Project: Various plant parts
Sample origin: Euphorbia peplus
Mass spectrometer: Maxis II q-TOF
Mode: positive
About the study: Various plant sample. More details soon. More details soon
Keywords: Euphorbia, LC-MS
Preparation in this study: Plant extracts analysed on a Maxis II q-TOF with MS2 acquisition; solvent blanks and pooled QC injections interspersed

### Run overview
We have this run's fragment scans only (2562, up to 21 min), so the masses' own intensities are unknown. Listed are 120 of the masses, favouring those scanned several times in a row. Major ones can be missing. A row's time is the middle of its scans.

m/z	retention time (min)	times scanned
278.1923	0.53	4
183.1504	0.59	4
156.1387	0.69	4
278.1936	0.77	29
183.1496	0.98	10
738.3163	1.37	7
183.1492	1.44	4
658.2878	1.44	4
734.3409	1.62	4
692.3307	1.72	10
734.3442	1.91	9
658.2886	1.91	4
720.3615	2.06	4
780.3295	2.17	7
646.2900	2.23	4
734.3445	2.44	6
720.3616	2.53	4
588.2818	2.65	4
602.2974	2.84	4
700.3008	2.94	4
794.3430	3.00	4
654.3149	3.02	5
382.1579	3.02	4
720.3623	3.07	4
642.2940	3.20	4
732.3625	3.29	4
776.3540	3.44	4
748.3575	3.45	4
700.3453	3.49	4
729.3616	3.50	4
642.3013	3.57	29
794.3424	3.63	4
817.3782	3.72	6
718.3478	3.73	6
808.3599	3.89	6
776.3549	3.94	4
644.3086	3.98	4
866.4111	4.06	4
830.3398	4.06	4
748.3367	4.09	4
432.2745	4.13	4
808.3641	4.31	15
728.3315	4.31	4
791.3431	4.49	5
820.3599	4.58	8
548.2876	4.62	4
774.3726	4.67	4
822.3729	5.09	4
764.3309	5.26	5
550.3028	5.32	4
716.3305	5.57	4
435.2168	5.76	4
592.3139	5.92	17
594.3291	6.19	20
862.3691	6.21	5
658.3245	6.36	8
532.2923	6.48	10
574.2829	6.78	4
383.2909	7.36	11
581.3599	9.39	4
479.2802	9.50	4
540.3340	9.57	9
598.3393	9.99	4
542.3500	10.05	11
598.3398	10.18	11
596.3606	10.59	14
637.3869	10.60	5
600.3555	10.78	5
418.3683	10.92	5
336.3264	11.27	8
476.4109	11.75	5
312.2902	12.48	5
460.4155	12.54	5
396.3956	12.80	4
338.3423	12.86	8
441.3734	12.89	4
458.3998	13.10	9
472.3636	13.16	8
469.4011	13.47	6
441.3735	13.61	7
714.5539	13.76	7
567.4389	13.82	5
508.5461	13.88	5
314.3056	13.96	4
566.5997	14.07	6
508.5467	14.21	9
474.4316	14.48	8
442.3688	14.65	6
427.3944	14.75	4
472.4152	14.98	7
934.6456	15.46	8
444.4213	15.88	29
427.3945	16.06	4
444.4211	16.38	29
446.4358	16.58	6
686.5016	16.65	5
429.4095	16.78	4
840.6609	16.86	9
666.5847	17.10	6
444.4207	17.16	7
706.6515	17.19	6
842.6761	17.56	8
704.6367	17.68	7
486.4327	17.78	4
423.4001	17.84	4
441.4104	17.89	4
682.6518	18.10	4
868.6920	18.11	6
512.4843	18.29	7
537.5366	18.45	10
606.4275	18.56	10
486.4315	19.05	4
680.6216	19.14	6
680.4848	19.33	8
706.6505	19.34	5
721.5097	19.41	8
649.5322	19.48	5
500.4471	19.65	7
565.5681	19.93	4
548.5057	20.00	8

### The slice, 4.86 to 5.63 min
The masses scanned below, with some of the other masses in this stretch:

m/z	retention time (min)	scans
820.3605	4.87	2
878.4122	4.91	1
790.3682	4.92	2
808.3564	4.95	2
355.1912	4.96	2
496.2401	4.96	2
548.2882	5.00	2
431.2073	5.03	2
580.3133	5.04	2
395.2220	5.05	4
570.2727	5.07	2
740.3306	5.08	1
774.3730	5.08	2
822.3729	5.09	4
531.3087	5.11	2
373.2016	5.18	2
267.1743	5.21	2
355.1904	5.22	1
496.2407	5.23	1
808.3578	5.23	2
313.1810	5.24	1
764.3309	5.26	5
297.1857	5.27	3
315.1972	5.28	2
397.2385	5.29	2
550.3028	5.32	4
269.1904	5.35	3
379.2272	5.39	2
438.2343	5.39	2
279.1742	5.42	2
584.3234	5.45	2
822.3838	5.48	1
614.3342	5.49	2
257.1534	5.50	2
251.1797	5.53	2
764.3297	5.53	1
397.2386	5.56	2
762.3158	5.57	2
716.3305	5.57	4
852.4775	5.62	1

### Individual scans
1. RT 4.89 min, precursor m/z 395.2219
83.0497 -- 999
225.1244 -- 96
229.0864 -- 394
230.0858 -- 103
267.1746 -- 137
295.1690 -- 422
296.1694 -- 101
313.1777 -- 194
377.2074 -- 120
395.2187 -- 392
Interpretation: Ion formula C25H31O4+; adduct and structure open. Confidence 1.00.
Peak assignments: m/z 83.0497 C5H7O+ | m/z 225.1244 C16H17O+ | m/z 229.0864 C14H13O3+ | m/z 267.1746 C19H23O+ | m/z 295.1690 C20H23O2+ | m/z 313.1777 C20H25O3+ | m/z 377.2074 C25H29O3+ | m/z 395.2187 C25H31O4+ (precursor)

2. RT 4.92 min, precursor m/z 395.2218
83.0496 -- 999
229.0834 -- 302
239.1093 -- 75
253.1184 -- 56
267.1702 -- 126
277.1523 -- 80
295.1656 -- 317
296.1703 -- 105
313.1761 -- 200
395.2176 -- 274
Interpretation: Ion formula C25H31O4+; adduct and structure open. Confidence 1.00.
Peak assignments: m/z 83.0496 C5H7O+ | m/z 229.0834 C14H13O3+ | m/z 295.1656 C20H23O2+ | m/z 313.1761 C20H25O3+ | m/z 395.2176 C25H31O4+ (precursor)

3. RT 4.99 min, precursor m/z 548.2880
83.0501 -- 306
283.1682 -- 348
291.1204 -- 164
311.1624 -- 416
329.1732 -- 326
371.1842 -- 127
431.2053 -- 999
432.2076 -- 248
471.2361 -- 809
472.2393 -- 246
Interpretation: Likely formula C29H38O9 ([M+NH4]+, ion C29H42NO9+). Confidence 0.98.
Peak assignments: m/z 83.0501 C5H7O+ | m/z 283.1682 C19H23O2+ | m/z 291.1204 C16H19O5+ | m/z 311.1624 C20H23O3+ | m/z 329.1732 C20H25O4+ | m/z 371.1842 C22H27O5+ | m/z 431.2053 C24H31O7+ | m/z 471.2361 C27H35O7+
Candidates for C29H38O9 [M+NH4]+, with the chance of each: CC=C(C)C(=O)OC1C(OC(C)=O)C(C)=CC23OC2(CC(C)C3=O)C(=O)C(C)C(OC(C)=O)C2C1C2(C)C, p=14% | none of these, p=86%

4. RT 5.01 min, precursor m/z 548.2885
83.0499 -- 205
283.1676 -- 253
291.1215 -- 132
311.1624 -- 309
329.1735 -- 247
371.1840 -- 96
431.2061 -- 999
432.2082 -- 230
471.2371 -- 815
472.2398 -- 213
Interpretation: Likely formula C29H38O9 ([M+NH4]+, ion C29H42NO9+). Confidence 0.98.
Peak assignments: m/z 83.0499 C5H7O+ | m/z 283.1676 C19H23O2+ | m/z 291.1215 C16H19O5+ | m/z 311.1624 C20H23O3+ | m/z 329.1735 C20H25O4+ | m/z 371.1840 C22H27O5+ | m/z 431.2061 C24H31O7+ | m/z 471.2371 C27H35O7+
Candidates for C29H38O9 [M+NH4]+, with the chance of each: CC=C(C)C(=O)OC1C(OC(C)=O)C(C)=CC23OC2(CC(C)C3=O)C(=O)C(C)C(OC(C)=O)C2C1C2(C)C, p=14% | none of these, p=86%

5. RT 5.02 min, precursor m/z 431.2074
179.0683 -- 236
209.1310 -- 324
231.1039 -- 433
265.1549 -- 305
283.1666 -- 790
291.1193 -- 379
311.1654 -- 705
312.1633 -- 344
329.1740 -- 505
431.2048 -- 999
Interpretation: Ion formula C24H31O7+; adduct and structure open. Confidence 0.94.
Peak assignments: m/z 179.0683 C10H11O3+ | m/z 209.1310 C16H17+ | m/z 265.1549 C19H21O+ | m/z 283.1666 C19H23O2+ | m/z 291.1193 C16H19O5+ | m/z 311.1654 C20H23O3+ | m/z 329.1740 C20H25O4+ | m/z 431.2048 C24H31O7+ (precursor)

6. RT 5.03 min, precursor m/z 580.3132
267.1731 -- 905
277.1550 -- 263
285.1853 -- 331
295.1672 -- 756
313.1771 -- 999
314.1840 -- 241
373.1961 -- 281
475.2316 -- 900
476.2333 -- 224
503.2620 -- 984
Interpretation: Likely formula C30H42O10 ([M+NH4]+, ion C30H46NO10+). Confidence 0.98. Class: Prenol lipids.
Peak assignments: m/z 267.1731 C19H23O+ | m/z 277.1550 C20H21O+ | m/z 285.1853 C19H25O2+ | m/z 295.1672 C20H23O2+ | m/z 313.1771 C20H25O3+ | m/z 373.1961 C22H29O5+ | m/z 475.2316 C26H35O8+ | m/z 503.2620 C28H39O8+

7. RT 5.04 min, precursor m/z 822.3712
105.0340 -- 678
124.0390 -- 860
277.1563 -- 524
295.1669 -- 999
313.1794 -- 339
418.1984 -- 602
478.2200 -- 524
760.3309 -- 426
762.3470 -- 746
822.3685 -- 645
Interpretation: Likely formula C44H55NO14 ([M+H]+, ion C44H56NO14+). Confidence 0.95.
Peak assignments: m/z 105.0340 C7H5O+ | m/z 124.0390 C6H6NO2+ | m/z 277.1563 C20H21O+ | m/z 295.1669 C20H23O2+ | m/z 313.1794 C20H25O3+ | m/z 418.1984 C26H28NO4+ | m/z 478.2200 C28H32NO6+ | m/z 760.3309 C42H50NO12+ | m/z 762.3470 C42H52NO12+ | m/z 822.3685 C44H56NO14+ (precursor)

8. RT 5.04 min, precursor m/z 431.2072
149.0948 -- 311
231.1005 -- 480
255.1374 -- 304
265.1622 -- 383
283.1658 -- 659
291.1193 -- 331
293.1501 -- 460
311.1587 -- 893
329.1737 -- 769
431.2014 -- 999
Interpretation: Ion formula C24H31O7+; adduct and structure open. Confidence 0.94.
Peak assignments: m/z 149.0948 C10H13O+ | m/z 231.1005 C14H15O3+ | m/z 255.1374 C17H19O2+ | m/z 265.1622 C12H25O6+ | m/z 283.1658 C19H23O2+ | m/z 291.1193 C16H19O5+ | m/z 293.1501 C20H21O2+ | m/z 329.1737 C20H25O4+ | m/z 431.2014 C24H31O7+ (precursor)

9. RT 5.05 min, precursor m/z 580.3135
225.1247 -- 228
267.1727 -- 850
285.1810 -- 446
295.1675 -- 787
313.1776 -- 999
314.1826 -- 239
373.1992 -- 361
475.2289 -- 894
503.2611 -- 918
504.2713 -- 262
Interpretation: Ion formula C30H46NO10+; adduct and structure open. Confidence 1.00. Class: Prenol lipids.
Peak assignments: m/z 225.1247 C16H17O+ | m/z 267.1727 C19H23O+ | m/z 285.1810 C19H25O2+ | m/z 295.1675 C20H23O2+ | m/z 313.1776 C20H25O3+ | m/z 373.1992 C22H29O5+ | m/z 475.2289 C26H35O8+ | m/z 503.2611 C28H39O8+

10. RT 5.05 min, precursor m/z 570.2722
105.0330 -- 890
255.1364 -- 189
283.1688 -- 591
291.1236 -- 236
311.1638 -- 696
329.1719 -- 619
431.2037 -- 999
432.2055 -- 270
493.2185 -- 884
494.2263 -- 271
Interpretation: Likely formula C31H36O9 ([M+NH4]+, ion C31H40NO9+). Confidence 0.98. Class: Prenol lipids.
Peak assignments: m/z 105.0330 C7H5O+ | m/z 255.1364 C17H19O2+ | m/z 283.1688 C19H23O2+ | m/z 291.1236 C16H19O5+ | m/z 311.1638 C20H23O3+ | m/z 329.1719 C20H25O4+ | m/z 431.2037 C24H31O7+ | m/z 493.2185 C29H33O7+

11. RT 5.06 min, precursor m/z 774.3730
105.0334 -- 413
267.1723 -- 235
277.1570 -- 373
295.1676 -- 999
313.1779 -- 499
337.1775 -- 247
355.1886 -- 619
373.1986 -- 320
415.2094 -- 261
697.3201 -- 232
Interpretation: Likely formula C40H52O14 ([M+NH4]+, ion C40H56NO14+). Confidence 0.79.
Peak assignments: m/z 105.0334 C7H5O+ | m/z 267.1723 C19H23O+ | m/z 277.1570 C20H21O+ | m/z 295.1676 C20H23O2+ | m/z 313.1779 C20H25O3+ | m/z 337.1775 C22H25O3+ | m/z 355.1886 C22H27O4+ | m/z 373.1986 C22H29O5+ | m/z 415.2094 C24H31O6+ | m/z 697.3201 C38H49O12+

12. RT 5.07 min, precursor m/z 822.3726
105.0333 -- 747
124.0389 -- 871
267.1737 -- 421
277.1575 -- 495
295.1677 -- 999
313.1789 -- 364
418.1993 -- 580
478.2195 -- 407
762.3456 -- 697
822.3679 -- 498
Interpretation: Likely formula C44H55NO14 ([M+H]+, ion C44H56NO14+). Confidence 0.96. Class: Prenol lipids.
Peak assignments: m/z 105.0333 C7H5O+ | m/z 124.0389 C6H6NO2+ | m/z 267.1737 C19H23O+ | m/z 277.1575 C20H21O+ | m/z 295.1677 C20H23O2+ | m/z 313.1789 C20H25O3+ | m/z 418.1993 C26H28NO4+ | m/z 478.2195 C28H32NO6+ | m/z 762.3456 C42H52NO12+ | m/z 822.3679 C44H56NO14+ (precursor)

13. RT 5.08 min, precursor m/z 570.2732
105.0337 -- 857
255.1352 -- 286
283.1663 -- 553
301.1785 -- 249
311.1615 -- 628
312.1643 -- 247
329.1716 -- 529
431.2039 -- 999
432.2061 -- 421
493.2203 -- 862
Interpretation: Ion formula C31H40NO9+; adduct and structure open. Confidence 1.00. Class: Prenol lipids.
Peak assignments: m/z 105.0337 C7H5O+ | m/z 255.1352 C17H19O2+ | m/z 283.1663 C19H23O2+ | m/z 301.1785 C19H25O3+ | m/z 311.1615 C20H23O3+ | m/z 329.1716 C20H25O4+ | m/z 431.2039 C24H31O7+ | m/z 493.2203 C29H33O7+

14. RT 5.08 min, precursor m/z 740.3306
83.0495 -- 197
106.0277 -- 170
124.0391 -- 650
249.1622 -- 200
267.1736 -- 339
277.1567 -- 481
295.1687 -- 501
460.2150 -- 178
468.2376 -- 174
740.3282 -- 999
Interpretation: Candidate ion formulas, none certain: C32H54NO18+ 0.33; C39H50NO13+ 0.15.

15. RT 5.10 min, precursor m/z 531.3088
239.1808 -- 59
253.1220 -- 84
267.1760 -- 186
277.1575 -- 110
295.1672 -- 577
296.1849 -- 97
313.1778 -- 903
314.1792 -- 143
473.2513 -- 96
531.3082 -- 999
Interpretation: Candidate ion formulas, none certain: C26H47N2O7S+ 0.17.

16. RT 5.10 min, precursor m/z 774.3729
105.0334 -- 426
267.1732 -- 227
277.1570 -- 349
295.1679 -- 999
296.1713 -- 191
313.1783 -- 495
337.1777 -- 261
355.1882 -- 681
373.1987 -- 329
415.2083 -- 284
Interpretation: Likely formula C40H52O14 ([M+NH4]+, ion C40H56NO14+). Confidence 0.79.
Peak assignments: m/z 105.0334 C7H5O+ | m/z 267.1732 C19H23O+ | m/z 277.1570 C20H21O+ | m/z 295.1679 C20H23O2+ | m/z 313.1783 C20H25O3+ | m/z 337.1777 C22H25O3+ | m/z 355.1882 C22H27O4+ | m/z 373.1987 C22H29O5+

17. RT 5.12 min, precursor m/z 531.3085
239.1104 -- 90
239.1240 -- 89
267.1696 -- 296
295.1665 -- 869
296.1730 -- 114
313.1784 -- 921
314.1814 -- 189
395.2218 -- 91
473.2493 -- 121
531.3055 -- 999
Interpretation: Best ion formula, uncertain: C29H43N2O7+. This ion alone may not settle the call. Confidence 0.50.
Peak assignments: m/z 239.1104 C9H19O7+ | m/z 239.1240 C8H19N2O6+ | m/z 267.1696 C14H23N2O3+ | m/z 395.2218 C25H31O4+ | m/z 473.2493 C27H37O7+ | m/z 531.3055 C29H43N2O7+ (precursor)

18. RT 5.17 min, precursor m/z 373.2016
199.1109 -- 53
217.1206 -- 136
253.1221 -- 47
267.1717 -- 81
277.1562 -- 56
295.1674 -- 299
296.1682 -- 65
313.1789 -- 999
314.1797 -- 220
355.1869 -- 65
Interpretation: Likely formula C22H28O5 ([M+H]+, ion C22H29O5+). Confidence 0.83.
Peak assignments: m/z 199.1109 C14H15O+ | m/z 217.1206 C14H17O2+ | m/z 253.1221 C17H17O2+ | m/z 267.1717 C19H23O+ | m/z 277.1562 C20H21O+ | m/z 295.1674 C20H23O2+ | m/z 313.1789 C20H25O3+ | m/z 355.1869 C22H27O4+

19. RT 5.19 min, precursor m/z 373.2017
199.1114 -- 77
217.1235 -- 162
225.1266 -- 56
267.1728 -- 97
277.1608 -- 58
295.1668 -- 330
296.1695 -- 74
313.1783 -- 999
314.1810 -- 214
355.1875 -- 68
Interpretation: Likely formula C22H28O5 ([M+H]+, ion C22H29O5+). Confidence 0.83.
Peak assignments: m/z 199.1114 C14H15O+ | m/z 217.1235 C14H17O2+ | m/z 225.1266 C16H17O+ | m/z 267.1728 C19H23O+ | m/z 277.1608 C20H21O+ | m/z 295.1668 C20H23O2+ | m/z 313.1783 C20H25O3+ | m/z 355.1875 C22H27O4+

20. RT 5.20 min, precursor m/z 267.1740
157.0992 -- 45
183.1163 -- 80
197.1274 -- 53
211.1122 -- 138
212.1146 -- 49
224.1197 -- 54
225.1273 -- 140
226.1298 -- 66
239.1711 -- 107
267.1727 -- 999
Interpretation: Best ion formula, uncertain: C19H23O+. Confidence 0.73.
Peak assignments: m/z 157.0992 C12H13+ | m/z 183.1163 C14H15+ | m/z 211.1122 C15H15O+ | m/z 225.1273 C16H17O+ | m/z 267.1727 C19H23O+ (precursor)
Candidates for C19H24O2 [M+H-H2O]+, with the chance of each: Methyltrienolone, CC1(O)CCC2C3CCC4=CC(=O)CCC4=C3C=CC21C, p=25% | none of these, p=75%

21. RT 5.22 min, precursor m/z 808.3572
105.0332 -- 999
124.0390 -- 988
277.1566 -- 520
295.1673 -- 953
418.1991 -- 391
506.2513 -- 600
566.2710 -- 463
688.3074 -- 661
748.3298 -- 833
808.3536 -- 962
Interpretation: [M+H]+ of C43H53NO14; a weak lead is Jatrophane 3, C=C1C(OC(=O)C(C)C)C(O)C(OC(=O)c2cccnc2)C(C)(C)C=CC(C)C(OC(C)=O)C2(O)CC(C)(OC(C)=O)C(OC(=O)c3ccccc3)C2C1OC(C)=O or something close to it. Confidence 0.50. Class: Prenol lipids.
Peak assignments: m/z 105.0332 C7H5O+ | m/z 124.0390 C6H6NO2+ | m/z 277.1566 C20H21O+ | m/z 295.1673 C20H23O2+ | m/z 418.1991 C26H28NO4+ | m/z 506.2513 C30H36NO6+ | m/z 566.2710 C32H40NO8+ | m/z 688.3074 C39H46NO10+ | m/z 748.3298 C41H50NO12+ | m/z 808.3536 C43H54NO14+ (precursor)

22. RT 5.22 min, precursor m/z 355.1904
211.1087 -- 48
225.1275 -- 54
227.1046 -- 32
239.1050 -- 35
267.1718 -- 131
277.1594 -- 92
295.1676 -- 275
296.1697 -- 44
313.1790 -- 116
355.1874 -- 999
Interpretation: Ion formula C22H27O4+; adduct and structure open. Confidence 1.00.
Peak assignments: m/z 211.1087 C15H15O+ | m/z 225.1275 C16H17O+ | m/z 227.1046 C15H15O2+ | m/z 239.1050 C16H15O2+ | m/z 267.1718 C19H23O+ | m/z 277.1594 C20H21O+ | m/z 295.1676 C20H23O2+ | m/z 313.1790 C20H25O3+ | m/z 355.1874 C22H27O4+ (precursor)

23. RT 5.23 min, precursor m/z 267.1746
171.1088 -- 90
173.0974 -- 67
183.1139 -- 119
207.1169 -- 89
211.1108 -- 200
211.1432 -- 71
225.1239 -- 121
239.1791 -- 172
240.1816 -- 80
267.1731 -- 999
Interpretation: [M+H-H2O]+ of C19H24O2; best candidate, uncertain: Methyltrienolone, CC1(O)CCC2C3CCC4=CC(=O)CCC4=C3C=CC21C.

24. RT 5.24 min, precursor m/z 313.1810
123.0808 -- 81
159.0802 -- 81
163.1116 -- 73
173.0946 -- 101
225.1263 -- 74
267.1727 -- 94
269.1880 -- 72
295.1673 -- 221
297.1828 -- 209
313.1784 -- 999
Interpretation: Best ion formula, uncertain: C20H25O3+. A better scan would help confirm this. Confidence 0.68.
Peak assignments: m/z 123.0808 C8H11O+ | m/z 159.0802 C11H11O+ | m/z 163.1116 C11H15O+ | m/z 173.0946 C12H13O+ | m/z 225.1263 C16H17O+ | m/z 267.1727 C19H23O+ | m/z 269.1880 C19H25O+ | m/z 295.1673 C20H23O2+ | m/z 313.1784 C20H25O3+ (precursor)

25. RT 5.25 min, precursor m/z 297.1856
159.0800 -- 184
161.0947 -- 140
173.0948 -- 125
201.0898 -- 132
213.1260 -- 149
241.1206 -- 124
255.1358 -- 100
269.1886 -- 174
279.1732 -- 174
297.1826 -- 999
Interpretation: Ion formula C20H25O2+; adduct and structure open. Confidence 0.96.
Peak assignments: m/z 159.0800 C11H11O+ | m/z 161.0947 C11H13O+ | m/z 173.0948 C12H13O+ | m/z 201.0898 C13H13O2+ | m/z 213.1260 C15H17O+ | m/z 241.1206 C16H17O2+ | m/z 255.1358 C17H19O2+ | m/z 269.1886 C19H25O+ | m/z 279.1732 C20H23O+ | m/z 297.1826 C20H25O2+ (precursor)

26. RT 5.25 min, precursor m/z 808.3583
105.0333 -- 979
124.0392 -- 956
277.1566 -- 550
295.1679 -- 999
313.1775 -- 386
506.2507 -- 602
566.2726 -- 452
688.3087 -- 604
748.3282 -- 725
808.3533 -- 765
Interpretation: [M+H]+ of C43H53NO14; a weak lead is Jatrophane 3, C=C1C(OC(=O)C(C)C)C(O)C(OC(=O)c2cccnc2)C(C)(C)C=CC(C)C(OC(C)=O)C2(O)CC(C)(OC(C)=O)C(OC(=O)c3ccccc3)C2C1OC(C)=O or something close to it. Confidence 0.50.
Peak assignments: m/z 105.0333 C7H5O+ | m/z 124.0392 C6H6NO2+ | m/z 277.1566 C20H21O+ | m/z 295.1679 C20H23O2+ | m/z 313.1775 C20H25O3+ | m/z 506.2507 C30H36NO6+ | m/z 688.3087 C39H46NO10+ | m/z 748.3282 C41H50NO12+ | m/z 808.3533 C43H54NO14+ (precursor)

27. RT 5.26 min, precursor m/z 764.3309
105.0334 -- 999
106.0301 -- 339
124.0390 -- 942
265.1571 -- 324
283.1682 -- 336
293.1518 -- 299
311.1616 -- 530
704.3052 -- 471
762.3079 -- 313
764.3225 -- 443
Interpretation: Precursor loses C2H4O2 to 704.3052.

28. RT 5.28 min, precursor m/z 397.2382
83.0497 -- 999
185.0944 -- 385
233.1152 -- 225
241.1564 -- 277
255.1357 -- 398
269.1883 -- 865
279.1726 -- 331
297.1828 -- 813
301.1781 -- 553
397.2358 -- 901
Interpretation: Ion formula C25H33O4+; adduct and structure open. Confidence 1.00.
Peak assignments: m/z 83.0497 C5H7O+ | m/z 185.0944 C13H13O+ | m/z 233.1152 C14H17O3+ | m/z 241.1564 C17H21O+ | m/z 255.1357 C17H19O2+ | m/z 269.1883 C19H25O+ | m/z 279.1726 C20H23O+ | m/z 297.1828 C20H25O2+ | m/z 301.1781 C19H25O3+ | m/z 397.2358 C25H33O4+ (precursor)

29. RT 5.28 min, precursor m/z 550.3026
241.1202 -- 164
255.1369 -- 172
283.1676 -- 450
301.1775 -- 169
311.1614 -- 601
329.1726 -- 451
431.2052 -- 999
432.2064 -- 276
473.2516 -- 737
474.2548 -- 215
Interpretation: Likely formula C29H40O9 ([M+NH4]+, ion C29H44NO9+). Confidence 1.00. Class: Prenol lipids.
Peak assignments: m/z 241.1202 C16H17O2+ | m/z 255.1369 C17H19O2+ | m/z 283.1676 C19H23O2+ | m/z 301.1775 C19H25O3+ | m/z 311.1614 C20H23O3+ | m/z 329.1726 C20H25O4+ | m/z 431.2052 C24H31O7+ | m/z 473.2516 C27H37O7+

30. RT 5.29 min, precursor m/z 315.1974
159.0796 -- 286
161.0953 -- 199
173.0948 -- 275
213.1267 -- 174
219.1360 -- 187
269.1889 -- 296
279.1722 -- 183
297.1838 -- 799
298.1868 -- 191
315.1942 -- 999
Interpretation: Ion formula C20H27O3+; adduct and structure open. Confidence 1.00.
Peak assignments: m/z 159.0796 C11H11O+ | m/z 161.0953 C11H13O+ | m/z 173.0948 C12H13O+ | m/z 213.1267 C15H17O+ | m/z 219.1360 C14H19O2+ | m/z 269.1889 C19H25O+ | m/z 279.1722 C20H23O+ | m/z 297.1838 C20H25O2+ | m/z 315.1942 C20H27O3+ (precursor)

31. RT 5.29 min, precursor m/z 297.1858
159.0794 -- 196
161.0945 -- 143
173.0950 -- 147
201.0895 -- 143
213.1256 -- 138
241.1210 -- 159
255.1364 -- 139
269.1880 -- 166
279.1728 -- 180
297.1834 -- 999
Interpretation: Ion formula C20H25O2+; adduct and structure open. Confidence 0.96.
Peak assignments: m/z 159.0794 C11H11O+ | m/z 161.0945 C11H13O+ | m/z 173.0950 C12H13O+ | m/z 201.0895 C13H13O2+ | m/z 213.1256 C15H17O+ | m/z 241.1210 C16H17O2+ | m/z 255.1364 C17H19O2+ | m/z 269.1880 C19H25O+ | m/z 279.1728 C20H23O+ | m/z 297.1834 C20H25O2+ (precursor)

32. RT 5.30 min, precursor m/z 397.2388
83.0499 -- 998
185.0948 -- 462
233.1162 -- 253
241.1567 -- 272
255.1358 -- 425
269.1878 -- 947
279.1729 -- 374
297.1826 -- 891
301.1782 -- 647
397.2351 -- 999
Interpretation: Ion formula C25H33O4+; adduct and structure open. Confidence 1.00.
Peak assignments: m/z 83.0499 C5H7O+ | m/z 185.0948 C13H13O+ | m/z 233.1162 C14H17O3+ | m/z 241.1567 C17H21O+ | m/z 255.1358 C17H19O2+ | m/z 269.1878 C19H25O+ | m/z 279.1729 C20H23O+ | m/z 297.1826 C20H25O2+ | m/z 301.1782 C19H25O3+ | m/z 397.2351 C25H33O4+ (precursor)

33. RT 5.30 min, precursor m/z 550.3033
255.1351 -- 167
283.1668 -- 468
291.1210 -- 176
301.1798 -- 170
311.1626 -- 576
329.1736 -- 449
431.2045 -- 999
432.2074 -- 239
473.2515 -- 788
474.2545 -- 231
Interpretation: Likely formula C29H40O9 ([M+NH4]+, ion C29H44NO9+). Confidence 1.00. Class: Prenol lipids.
Peak assignments: m/z 255.1351 C17H19O2+ | m/z 283.1668 C19H23O2+ | m/z 291.1210 C16H19O5+ | m/z 301.1798 C19H25O3+ | m/z 311.1626 C20H23O3+ | m/z 329.1736 C20H25O4+ | m/z 431.2045 C24H31O7+ | m/z 473.2515 C27H37O7+

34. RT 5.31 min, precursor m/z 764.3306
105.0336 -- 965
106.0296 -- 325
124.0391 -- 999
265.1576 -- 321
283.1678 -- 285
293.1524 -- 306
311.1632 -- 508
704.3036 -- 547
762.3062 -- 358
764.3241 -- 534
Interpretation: Precursor loses C2H4O2 to 704.3036.

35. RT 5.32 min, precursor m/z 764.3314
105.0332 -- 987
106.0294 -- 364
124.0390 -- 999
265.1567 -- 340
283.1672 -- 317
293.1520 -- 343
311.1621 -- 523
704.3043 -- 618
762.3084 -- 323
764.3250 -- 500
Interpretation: Precursor loses C2H4O2 to 704.3043.

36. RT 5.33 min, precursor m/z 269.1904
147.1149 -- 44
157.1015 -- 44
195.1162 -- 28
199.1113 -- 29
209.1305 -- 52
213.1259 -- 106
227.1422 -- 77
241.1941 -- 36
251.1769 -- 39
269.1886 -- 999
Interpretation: Ion formula C19H25O+; adduct and structure open. Confidence 0.94.
Peak assignments: m/z 147.1149 C11H15+ | m/z 157.1015 C12H13+ | m/z 195.1162 C15H15+ | m/z 199.1113 C14H15O+ | m/z 209.1305 C16H17+ | m/z 213.1259 C15H17O+ | m/z 227.1422 C16H19O+ | m/z 241.1941 C18H25+ | m/z 251.1769 C19H23+ | m/z 269.1886 C19H25O+ (precursor)

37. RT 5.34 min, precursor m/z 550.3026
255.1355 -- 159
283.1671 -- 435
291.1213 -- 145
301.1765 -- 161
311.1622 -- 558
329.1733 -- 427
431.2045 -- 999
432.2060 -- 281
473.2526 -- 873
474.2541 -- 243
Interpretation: Likely formula C29H40O9 ([M+NH4]+, ion C29H44NO9+). Confidence 1.00. Class: Prenol lipids.
Peak assignments: m/z 255.1355 C17H19O2+ | m/z 283.1671 C19H23O2+ | m/z 291.1213 C16H19O5+ | m/z 301.1765 C19H25O3+ | m/z 311.1622 C20H23O3+ | m/z 329.1733 C20H25O4+ | m/z 431.2045 C24H31O7+ | m/z 473.2526 C27H37O7+

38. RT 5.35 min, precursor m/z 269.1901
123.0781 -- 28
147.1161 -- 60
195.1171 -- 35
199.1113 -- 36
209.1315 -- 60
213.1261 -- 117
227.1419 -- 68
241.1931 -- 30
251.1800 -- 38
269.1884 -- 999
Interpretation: Best ion formula, uncertain: C19H25O+. Confidence 0.68.
Peak assignments: m/z 147.1161 C11H15+ | m/z 195.1171 C15H15+ | m/z 199.1113 C14H15O+ | m/z 209.1315 C16H17+ | m/z 213.1261 C15H17O+ | m/z 227.1419 C16H19O+ | m/z 241.1931 C18H25+ | m/z 251.1800 C19H23+ | m/z 269.1884 C19H25O+ (precursor)

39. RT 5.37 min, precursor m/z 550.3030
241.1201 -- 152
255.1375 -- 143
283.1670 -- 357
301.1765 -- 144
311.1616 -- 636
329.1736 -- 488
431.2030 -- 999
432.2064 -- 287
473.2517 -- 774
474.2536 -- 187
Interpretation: Likely formula C29H40O9 ([M+NH4]+, ion C29H44NO9+). Confidence 1.00. Class: Prenol lipids.
Peak assignments: m/z 241.1201 C16H17O2+ | m/z 255.1375 C17H19O2+ | m/z 283.1670 C19H23O2+ | m/z 301.1765 C19H25O3+ | m/z 311.1616 C20H23O3+ | m/z 329.1736 C20H25O4+ | m/z 431.2030 C24H31O7+ | m/z 473.2517 C27H37O7+

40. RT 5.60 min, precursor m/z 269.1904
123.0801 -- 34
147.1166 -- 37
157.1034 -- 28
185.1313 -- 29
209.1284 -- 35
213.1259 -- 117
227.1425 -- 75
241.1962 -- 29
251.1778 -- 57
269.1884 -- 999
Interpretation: Ion formula C19H25O+; adduct and structure open. Confidence 0.94.
Peak assignments: m/z 123.0801 C8H11O+ | m/z 147.1166 C11H15+ | m/z 185.1313 C14H17+ | m/z 213.1259 C15H17O+ | m/z 227.1425 C16H19O+ | m/z 241.1962 C18H25+ | m/z 251.1778 C19H23+ | m/z 269.1884 C19H25O+ (precursor)

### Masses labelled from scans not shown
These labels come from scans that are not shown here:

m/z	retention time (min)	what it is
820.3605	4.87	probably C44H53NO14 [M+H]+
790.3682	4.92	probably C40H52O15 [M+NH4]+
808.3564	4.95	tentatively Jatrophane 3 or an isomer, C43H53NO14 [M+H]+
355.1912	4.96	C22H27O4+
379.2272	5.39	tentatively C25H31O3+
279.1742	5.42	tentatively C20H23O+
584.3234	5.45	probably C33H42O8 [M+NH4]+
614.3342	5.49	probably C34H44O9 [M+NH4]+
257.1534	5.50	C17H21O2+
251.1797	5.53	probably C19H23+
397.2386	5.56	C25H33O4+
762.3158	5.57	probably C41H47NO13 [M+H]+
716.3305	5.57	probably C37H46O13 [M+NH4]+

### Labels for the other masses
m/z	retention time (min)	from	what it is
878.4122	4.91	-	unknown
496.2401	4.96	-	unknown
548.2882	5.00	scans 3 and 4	probably C29H38O9 [M+NH4]+
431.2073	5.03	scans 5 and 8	C24H31O7+
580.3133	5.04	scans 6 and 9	probably C30H42O10 [M+NH4]+
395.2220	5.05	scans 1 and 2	C25H31O4+
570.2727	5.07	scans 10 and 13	probably C31H36O9 [M+NH4]+
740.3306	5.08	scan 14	unknown
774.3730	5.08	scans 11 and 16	probably C40H52O14 [M+NH4]+
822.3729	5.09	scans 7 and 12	probably C44H55NO14 [M+H]+
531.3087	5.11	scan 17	tentatively C29H43N2O7+
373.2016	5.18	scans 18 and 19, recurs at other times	probably C22H28O5 [M+H]+ (perhaps background, or a peak's tail)
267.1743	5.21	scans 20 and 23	tentatively Methyltrienolone, C19H24O2 [M+H-H2O]+
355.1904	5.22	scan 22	C22H27O4+
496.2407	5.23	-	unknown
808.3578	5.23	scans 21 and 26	tentatively Jatrophane 3 or an isomer, C43H53NO14 [M+H]+
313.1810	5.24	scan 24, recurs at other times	tentatively C20H25O3+ (perhaps background, or a peak's tail)
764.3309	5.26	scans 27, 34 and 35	unknown
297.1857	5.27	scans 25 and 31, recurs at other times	C20H25O2+ (perhaps background, or a peak's tail)
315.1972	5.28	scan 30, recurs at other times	C20H27O3+ (perhaps background, or a peak's tail)
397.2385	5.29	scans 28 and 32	C25H33O4+
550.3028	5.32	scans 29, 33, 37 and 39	probably C29H40O9 [M+NH4]+
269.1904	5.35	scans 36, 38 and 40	C19H25O+
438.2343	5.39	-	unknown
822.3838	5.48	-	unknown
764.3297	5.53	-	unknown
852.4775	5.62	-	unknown